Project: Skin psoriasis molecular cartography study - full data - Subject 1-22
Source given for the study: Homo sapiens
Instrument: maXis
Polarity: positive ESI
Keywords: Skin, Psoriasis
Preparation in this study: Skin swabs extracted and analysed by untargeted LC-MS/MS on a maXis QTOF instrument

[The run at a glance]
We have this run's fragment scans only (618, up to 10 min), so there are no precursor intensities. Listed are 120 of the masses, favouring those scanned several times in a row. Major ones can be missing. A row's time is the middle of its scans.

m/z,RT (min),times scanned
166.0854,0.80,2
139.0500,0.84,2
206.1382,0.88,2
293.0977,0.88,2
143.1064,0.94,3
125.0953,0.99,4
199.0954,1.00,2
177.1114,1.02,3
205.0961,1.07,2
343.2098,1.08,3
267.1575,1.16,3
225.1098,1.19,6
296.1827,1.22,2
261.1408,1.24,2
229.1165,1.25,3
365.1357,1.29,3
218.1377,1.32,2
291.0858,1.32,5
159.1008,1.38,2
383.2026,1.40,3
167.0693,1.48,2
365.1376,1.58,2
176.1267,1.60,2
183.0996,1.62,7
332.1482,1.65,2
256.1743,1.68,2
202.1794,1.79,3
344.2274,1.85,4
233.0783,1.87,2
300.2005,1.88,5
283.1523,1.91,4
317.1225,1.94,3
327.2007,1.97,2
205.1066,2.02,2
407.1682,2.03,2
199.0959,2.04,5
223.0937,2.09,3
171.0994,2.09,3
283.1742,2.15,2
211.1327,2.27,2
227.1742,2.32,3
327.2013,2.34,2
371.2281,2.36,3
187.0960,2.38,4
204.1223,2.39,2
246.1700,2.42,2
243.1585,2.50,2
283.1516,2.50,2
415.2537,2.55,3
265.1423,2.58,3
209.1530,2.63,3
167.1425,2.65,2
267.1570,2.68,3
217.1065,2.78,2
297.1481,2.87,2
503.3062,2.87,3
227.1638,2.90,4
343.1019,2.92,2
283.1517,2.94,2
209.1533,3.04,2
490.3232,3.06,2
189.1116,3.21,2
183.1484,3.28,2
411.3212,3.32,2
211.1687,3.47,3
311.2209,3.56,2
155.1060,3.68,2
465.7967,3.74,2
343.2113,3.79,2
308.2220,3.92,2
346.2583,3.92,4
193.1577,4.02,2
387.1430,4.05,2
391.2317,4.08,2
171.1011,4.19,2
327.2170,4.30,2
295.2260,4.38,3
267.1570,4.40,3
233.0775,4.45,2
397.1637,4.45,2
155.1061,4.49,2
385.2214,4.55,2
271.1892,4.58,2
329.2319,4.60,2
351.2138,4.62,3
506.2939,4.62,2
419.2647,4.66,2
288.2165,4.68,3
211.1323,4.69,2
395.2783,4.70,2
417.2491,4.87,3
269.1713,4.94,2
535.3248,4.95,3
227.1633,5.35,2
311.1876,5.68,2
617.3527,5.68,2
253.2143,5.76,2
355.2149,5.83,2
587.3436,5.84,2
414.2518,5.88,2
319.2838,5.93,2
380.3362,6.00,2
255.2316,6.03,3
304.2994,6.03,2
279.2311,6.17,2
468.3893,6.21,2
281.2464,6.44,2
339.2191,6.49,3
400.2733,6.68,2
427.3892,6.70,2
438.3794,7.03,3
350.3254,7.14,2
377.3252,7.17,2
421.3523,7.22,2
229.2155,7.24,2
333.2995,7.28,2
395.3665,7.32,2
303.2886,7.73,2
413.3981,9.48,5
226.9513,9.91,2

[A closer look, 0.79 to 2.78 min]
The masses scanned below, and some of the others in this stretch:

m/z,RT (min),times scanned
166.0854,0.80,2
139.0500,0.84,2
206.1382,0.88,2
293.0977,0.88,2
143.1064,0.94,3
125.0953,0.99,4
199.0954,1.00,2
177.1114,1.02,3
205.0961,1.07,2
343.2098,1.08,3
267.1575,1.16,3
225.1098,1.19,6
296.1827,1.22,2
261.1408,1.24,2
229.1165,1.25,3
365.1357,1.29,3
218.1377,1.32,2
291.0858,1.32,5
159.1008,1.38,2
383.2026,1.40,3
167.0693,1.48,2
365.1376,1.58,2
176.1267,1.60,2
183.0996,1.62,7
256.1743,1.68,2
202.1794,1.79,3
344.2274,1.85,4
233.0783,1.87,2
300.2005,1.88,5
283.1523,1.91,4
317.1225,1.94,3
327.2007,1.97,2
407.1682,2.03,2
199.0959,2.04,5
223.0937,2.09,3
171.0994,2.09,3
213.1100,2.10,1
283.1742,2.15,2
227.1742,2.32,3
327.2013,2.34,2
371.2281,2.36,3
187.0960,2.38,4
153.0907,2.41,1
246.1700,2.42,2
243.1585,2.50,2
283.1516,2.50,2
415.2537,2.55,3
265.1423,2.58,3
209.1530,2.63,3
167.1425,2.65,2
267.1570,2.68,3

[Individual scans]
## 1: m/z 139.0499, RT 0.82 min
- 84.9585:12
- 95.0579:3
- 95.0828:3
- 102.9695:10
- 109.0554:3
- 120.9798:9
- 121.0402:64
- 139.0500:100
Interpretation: C6H7N2O2+; most likely C6H6N2O2 as [M+H]+. No structure assigned. A better scan would help confirm this. Confidence 0.91.
Chance of each structure for C6H6N2O2 [M+H]+:
- 1-hydroxy-2-(nitrosomethylidene)pyridine, O=NC=C1C=CC=CN1O, p=0.07
- Urocanic acid, O=C(O)C=Cc1cnc[nH]1, p=0.06
- 2-aminonicotinic acid, Nc1ncccc1C(=O)O, p=0.06
- Nicoxamat, O=C(NO)c1cccnc1, p=0.04
- none of these, p=0.77
Peak assignments:
- 121.0402 C6H5N2O+ loss of H2O
- 139.0500 precursor

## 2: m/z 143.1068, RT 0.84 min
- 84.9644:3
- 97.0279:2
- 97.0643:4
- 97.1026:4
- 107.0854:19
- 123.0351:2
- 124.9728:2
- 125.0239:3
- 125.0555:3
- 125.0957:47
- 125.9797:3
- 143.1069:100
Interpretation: C8H15O2+; most likely C8H14O2 as [M+H]+. No structure assigned. A better scan would help confirm this. Confidence 0.73.
Peak assignments:
- 97.0643 C6H9O+ loss of C2H6O
- 107.0854 C8H11+ loss of 2 H2O
- 125.0957 C8H13O+ loss of H2O
- 143.1069 precursor

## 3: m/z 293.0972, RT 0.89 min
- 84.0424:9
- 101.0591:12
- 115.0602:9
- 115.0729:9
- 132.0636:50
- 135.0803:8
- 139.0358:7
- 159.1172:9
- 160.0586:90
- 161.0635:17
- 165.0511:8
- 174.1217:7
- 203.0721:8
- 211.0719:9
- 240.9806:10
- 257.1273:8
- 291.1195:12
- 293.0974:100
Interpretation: Tentatively EDTA, O=C(O)CN(CCN(CC(=O)O)CC(=O)O)CC(=O)O (C10H16N2O8, [M+H]+). Confidence 0.58. Class: Carboxylic acids and derivatives.
Chance of each structure for C10H16N2O8 [M+H]+:
- EDTA, O=C(O)CN(CCN(CC(=O)O)CC(=O)O)CC(=O)O, p=0.58
- none of these, p=0.42
Peak assignments:
- 101.0591 C5H9O2+ loss of C5H8N2O6
- 135.0803 C9H11O+ loss of CH6N2O7
- 160.0586 C6H10NO4+ loss of C4H7NO4
- 165.0511 C4H9N2O5+ loss of C6H8O3
- 211.0719 C9H11N2O4+
- 293.0974 precursor

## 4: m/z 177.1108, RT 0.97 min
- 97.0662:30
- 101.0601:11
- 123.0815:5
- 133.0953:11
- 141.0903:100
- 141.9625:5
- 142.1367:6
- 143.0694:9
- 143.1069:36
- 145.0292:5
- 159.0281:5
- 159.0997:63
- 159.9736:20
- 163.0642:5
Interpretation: C8H17O4+; most likely C8H16O4 as [M+H]+. No structure assigned. A better scan would help confirm this. Confidence 0.86.
Peak assignments:
- 101.0601 C5H9O2+ loss of C3H8O2
- 141.0903 C8H13O2+ loss of 2 H2O
- 143.0694 C7H11O3+
- 159.0997 C8H15O3+ loss of H2O

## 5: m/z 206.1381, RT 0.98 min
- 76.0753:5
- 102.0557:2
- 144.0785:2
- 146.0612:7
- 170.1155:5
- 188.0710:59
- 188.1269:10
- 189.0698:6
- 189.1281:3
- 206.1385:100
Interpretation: Tentative composition C9H20NO4+.

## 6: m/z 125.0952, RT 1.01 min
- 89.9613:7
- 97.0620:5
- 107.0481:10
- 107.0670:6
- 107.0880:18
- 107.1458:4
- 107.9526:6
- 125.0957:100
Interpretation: Ion formula C8H13O+; adduct and structure open. A better scan would help confirm this.

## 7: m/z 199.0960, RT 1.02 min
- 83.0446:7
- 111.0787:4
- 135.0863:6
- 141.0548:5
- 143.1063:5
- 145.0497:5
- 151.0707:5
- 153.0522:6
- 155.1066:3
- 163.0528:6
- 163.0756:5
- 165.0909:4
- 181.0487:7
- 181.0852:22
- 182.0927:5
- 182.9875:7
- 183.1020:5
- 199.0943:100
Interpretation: C10H15O4+; most likely C10H14O4 as [M+H]+. No structure assigned.

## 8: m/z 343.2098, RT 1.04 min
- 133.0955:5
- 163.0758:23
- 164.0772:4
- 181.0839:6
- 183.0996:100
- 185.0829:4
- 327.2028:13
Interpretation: Ion formula C16H32NaO6+; adduct and structure open. A better scan would help confirm this. Confidence 0.95.
Peak assignments:
- 163.0758 C10H11O2+

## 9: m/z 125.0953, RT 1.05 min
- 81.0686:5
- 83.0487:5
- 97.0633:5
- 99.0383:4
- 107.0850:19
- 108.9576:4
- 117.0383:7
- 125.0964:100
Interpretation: C8H13O+; most likely C8H12O as [M+H]+. No structure assigned. Confidence 0.73.
Peak assignments:
- 81.0686 C6H9+ loss of C2H4O
- 83.0487 C5H7O+ loss of C3H6
- 97.0633 C6H9O+ loss of C2H4
- 107.0850 C8H11+ loss of H2O
- 125.0964 precursor

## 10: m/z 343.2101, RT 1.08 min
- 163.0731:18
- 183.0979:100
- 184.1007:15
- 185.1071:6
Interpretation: Tentative composition C16H32NaO6+. A better scan would help confirm this. Confidence 0.57.
Peak assignments:
- 183.0979 C8H16NaO3+ loss of C8H16O3

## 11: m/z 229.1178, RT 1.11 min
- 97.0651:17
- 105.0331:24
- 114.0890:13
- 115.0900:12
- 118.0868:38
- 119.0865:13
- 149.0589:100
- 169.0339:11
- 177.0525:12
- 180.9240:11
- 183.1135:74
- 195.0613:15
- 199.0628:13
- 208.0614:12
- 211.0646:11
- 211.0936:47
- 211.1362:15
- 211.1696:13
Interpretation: Small ions: 118.0868 C5H12NO2+, 97.0651 C6H9O+.

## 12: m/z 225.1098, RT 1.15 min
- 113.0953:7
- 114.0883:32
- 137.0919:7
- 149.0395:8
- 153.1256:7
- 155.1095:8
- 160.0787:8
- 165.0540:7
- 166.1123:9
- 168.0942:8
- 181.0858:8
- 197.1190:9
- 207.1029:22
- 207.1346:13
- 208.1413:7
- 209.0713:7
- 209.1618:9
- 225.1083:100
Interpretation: Tentative composition C10H18NaO4+. A better scan would help confirm this.

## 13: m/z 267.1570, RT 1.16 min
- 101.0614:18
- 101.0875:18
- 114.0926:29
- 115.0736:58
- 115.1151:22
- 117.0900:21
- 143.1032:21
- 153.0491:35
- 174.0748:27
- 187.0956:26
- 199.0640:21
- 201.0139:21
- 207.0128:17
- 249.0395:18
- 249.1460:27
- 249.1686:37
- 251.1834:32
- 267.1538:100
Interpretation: Tentative composition C13H24NaO4+. A better scan would help confirm this.

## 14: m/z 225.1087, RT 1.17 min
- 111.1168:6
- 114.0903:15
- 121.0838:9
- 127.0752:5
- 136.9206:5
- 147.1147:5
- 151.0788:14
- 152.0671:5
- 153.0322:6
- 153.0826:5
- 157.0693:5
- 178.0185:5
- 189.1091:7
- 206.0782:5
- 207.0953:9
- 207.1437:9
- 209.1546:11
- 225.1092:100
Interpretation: Tentative composition C10H18NaO4+. A better scan would help confirm this.

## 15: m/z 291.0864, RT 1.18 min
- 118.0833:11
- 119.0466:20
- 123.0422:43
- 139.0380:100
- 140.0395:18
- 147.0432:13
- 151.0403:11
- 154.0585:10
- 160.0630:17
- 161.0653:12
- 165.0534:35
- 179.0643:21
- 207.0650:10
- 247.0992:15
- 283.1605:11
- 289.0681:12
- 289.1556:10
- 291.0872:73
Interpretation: Ion formula C15H15O6+; adduct and structure open.

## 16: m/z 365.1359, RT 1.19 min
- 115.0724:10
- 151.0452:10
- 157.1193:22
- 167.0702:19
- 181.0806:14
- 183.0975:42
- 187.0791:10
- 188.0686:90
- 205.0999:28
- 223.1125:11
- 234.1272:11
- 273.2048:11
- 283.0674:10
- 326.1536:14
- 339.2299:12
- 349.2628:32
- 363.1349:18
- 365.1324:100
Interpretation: [M+Na]+ of C20H22O5; a weak lead is Di(propylene glycol) dibenzoate, CC(COCC(C)OC(=O)c1ccccc1)OC(=O)c1ccccc1 or something close to it. This ion alone may not settle the call. Confidence 0.68.
Peak assignments:
- 167.0702 C9H11O3+ loss of C11H11NaO2
- 183.0975 C8H16NaO3+ loss of C12H6O2
- 205.0999 C16H13+ loss of C4H9NaO5
- 223.1125 C16H15O+ loss of C4H7NaO4
- 365.1324 precursor

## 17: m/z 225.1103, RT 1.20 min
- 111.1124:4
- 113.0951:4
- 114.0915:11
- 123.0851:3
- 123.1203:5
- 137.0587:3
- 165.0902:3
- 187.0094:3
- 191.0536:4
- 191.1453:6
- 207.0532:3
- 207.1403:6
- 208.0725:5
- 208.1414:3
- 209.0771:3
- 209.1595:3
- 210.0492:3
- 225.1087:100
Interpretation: Tentative composition C10H18NaO4+. A better scan would help confirm this.

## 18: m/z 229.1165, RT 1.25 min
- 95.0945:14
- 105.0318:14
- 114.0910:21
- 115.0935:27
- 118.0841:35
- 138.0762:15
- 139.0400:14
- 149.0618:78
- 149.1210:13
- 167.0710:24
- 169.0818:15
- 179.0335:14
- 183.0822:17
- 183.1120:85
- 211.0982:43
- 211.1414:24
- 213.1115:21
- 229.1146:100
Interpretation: Not annotated.

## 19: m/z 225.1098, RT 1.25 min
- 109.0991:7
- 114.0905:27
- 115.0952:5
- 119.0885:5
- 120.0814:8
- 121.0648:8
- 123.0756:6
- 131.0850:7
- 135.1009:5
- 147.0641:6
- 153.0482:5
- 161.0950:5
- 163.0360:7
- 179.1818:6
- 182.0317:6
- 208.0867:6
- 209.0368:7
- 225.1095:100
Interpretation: Small ions: 135.1009 C6H15O3+, 131.0850 C10H11+, 120.0814 C8H10N+. Commonly read as 120.0814 (phenylalanine immonium), though other structures fit.

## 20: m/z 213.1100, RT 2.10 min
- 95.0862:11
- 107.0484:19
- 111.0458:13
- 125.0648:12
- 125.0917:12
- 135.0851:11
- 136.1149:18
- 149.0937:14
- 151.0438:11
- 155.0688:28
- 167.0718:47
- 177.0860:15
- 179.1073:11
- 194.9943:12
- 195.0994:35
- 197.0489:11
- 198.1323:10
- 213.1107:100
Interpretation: Tentative composition C9H18NaO4+. The call may need more than this one scan.

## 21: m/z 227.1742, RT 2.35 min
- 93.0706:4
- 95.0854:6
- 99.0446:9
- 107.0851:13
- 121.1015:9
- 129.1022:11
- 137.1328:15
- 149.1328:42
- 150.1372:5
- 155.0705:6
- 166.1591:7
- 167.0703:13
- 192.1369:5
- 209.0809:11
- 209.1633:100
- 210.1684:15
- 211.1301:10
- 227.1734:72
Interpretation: Tentative composition C12H23N2O2+. Confidence 0.67.
Peak assignments:
- 93.0706 C7H9+ loss of C5H14N2O2
- 95.0854 C7H11+ loss of C5H12N2O2
- 99.0446 C5H7O2+ loss of C7H16N2
- 107.0851 C8H11+ loss of C4H12N2O2
- 121.1015 C9H13+ loss of C3H10N2O2
- 129.1022 C6H13N2O+ loss of C6H10O
- 137.1328 C10H17+ loss of C2H6N2O2
- 149.1328 C11H17+ loss of CH6N2O2
- 166.1591 C11H20N+ loss of CH3NO2
- 192.1369 C12H18NO+ loss of H2O + NH3
- 209.1633 C12H21N2O+ loss of H2O
- 227.1734 precursor

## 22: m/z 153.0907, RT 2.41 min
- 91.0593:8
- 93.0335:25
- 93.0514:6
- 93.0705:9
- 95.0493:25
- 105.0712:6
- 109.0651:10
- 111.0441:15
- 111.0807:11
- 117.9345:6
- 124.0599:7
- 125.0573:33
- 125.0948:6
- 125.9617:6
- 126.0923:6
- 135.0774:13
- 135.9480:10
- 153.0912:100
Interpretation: Ion formula C9H13O2+; adduct and structure open.

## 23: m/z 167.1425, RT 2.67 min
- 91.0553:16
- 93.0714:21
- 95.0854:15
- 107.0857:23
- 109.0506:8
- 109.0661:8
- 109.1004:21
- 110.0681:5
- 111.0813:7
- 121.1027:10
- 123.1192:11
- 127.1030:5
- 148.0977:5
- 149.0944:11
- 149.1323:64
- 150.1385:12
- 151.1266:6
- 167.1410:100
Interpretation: Ion formula C11H19O+; adduct and structure open. A better scan would help confirm this. Confidence 0.98.
Chance of each structure for C11H18O [M+H]+:
- Nopol, CC1(C)C2CC=C(CCO)C1C2, p=0.12
- none of these, p=0.88
Peak assignments:
- 95.0854 C7H11+ loss of C4H8O
- 107.0857 C8H11+ loss of C3H8O
- 109.1004 C8H13+ loss of C3H6O
- 149.1323 C11H17+ loss of H2O
- 167.1410 precursor

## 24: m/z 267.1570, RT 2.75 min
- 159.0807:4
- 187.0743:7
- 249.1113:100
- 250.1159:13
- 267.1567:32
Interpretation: Tentative composition C15H23O4+. A better scan would help confirm this. Much of the strong signal is not assigned to this ion.

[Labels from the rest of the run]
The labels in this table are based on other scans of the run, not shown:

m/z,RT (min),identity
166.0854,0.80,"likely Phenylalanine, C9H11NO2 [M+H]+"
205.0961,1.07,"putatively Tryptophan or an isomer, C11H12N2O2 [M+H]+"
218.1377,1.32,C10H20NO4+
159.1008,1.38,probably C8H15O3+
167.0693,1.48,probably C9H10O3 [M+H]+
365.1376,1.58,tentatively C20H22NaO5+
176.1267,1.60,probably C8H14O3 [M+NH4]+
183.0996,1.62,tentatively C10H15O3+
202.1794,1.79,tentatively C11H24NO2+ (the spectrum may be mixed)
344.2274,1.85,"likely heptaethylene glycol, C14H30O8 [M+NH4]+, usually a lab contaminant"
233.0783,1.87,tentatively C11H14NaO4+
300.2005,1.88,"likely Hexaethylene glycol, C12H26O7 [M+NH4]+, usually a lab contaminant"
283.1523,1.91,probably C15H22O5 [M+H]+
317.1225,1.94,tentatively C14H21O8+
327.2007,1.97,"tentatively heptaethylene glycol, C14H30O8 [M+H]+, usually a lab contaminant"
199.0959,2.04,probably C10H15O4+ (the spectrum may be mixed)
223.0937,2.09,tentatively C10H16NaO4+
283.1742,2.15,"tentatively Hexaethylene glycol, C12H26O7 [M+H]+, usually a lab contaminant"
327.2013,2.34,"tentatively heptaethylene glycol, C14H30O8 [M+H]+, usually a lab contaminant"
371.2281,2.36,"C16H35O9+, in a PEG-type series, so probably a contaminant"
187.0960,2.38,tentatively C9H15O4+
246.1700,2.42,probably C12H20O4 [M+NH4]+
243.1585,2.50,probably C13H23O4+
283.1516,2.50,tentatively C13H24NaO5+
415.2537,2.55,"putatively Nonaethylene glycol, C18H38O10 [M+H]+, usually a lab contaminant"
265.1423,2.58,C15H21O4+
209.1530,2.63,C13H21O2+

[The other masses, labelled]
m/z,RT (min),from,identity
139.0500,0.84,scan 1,probably C6H6N2O2 [M+H]+
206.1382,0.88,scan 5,tentatively C9H20NO4+
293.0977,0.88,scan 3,"tentatively EDTA, C10H16N2O8 [M+H]+, usually a lab contaminant"
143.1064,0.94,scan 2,probably C8H14O2 [M+H]+
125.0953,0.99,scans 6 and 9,probably C8H12O [M+H]+
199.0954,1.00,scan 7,probably C10H14O4 [M+H]+
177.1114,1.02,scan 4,probably C8H16O4 [M+H]+
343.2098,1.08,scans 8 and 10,probably C16H32NaO6+
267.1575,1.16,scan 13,tentatively C13H24NaO4+
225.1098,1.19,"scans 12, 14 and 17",tentatively C10H18NaO4+
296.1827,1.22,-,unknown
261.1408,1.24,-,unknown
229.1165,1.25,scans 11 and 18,unknown
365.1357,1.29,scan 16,"tentatively Di(propylene glycol) dibenzoate or an isomer, C20H22O5 [M+Na]+, usually a lab contaminant"
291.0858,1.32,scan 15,probably C15H15O6+
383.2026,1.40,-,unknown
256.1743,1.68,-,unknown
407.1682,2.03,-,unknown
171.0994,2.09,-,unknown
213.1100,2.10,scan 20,tentatively C9H18NaO4+
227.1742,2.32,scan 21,tentatively C12H23N2O2+
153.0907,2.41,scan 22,probably C9H13O2+
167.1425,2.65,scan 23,probably C11H19O+
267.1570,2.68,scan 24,tentatively C15H23O4+ (the spectrum may be mixed)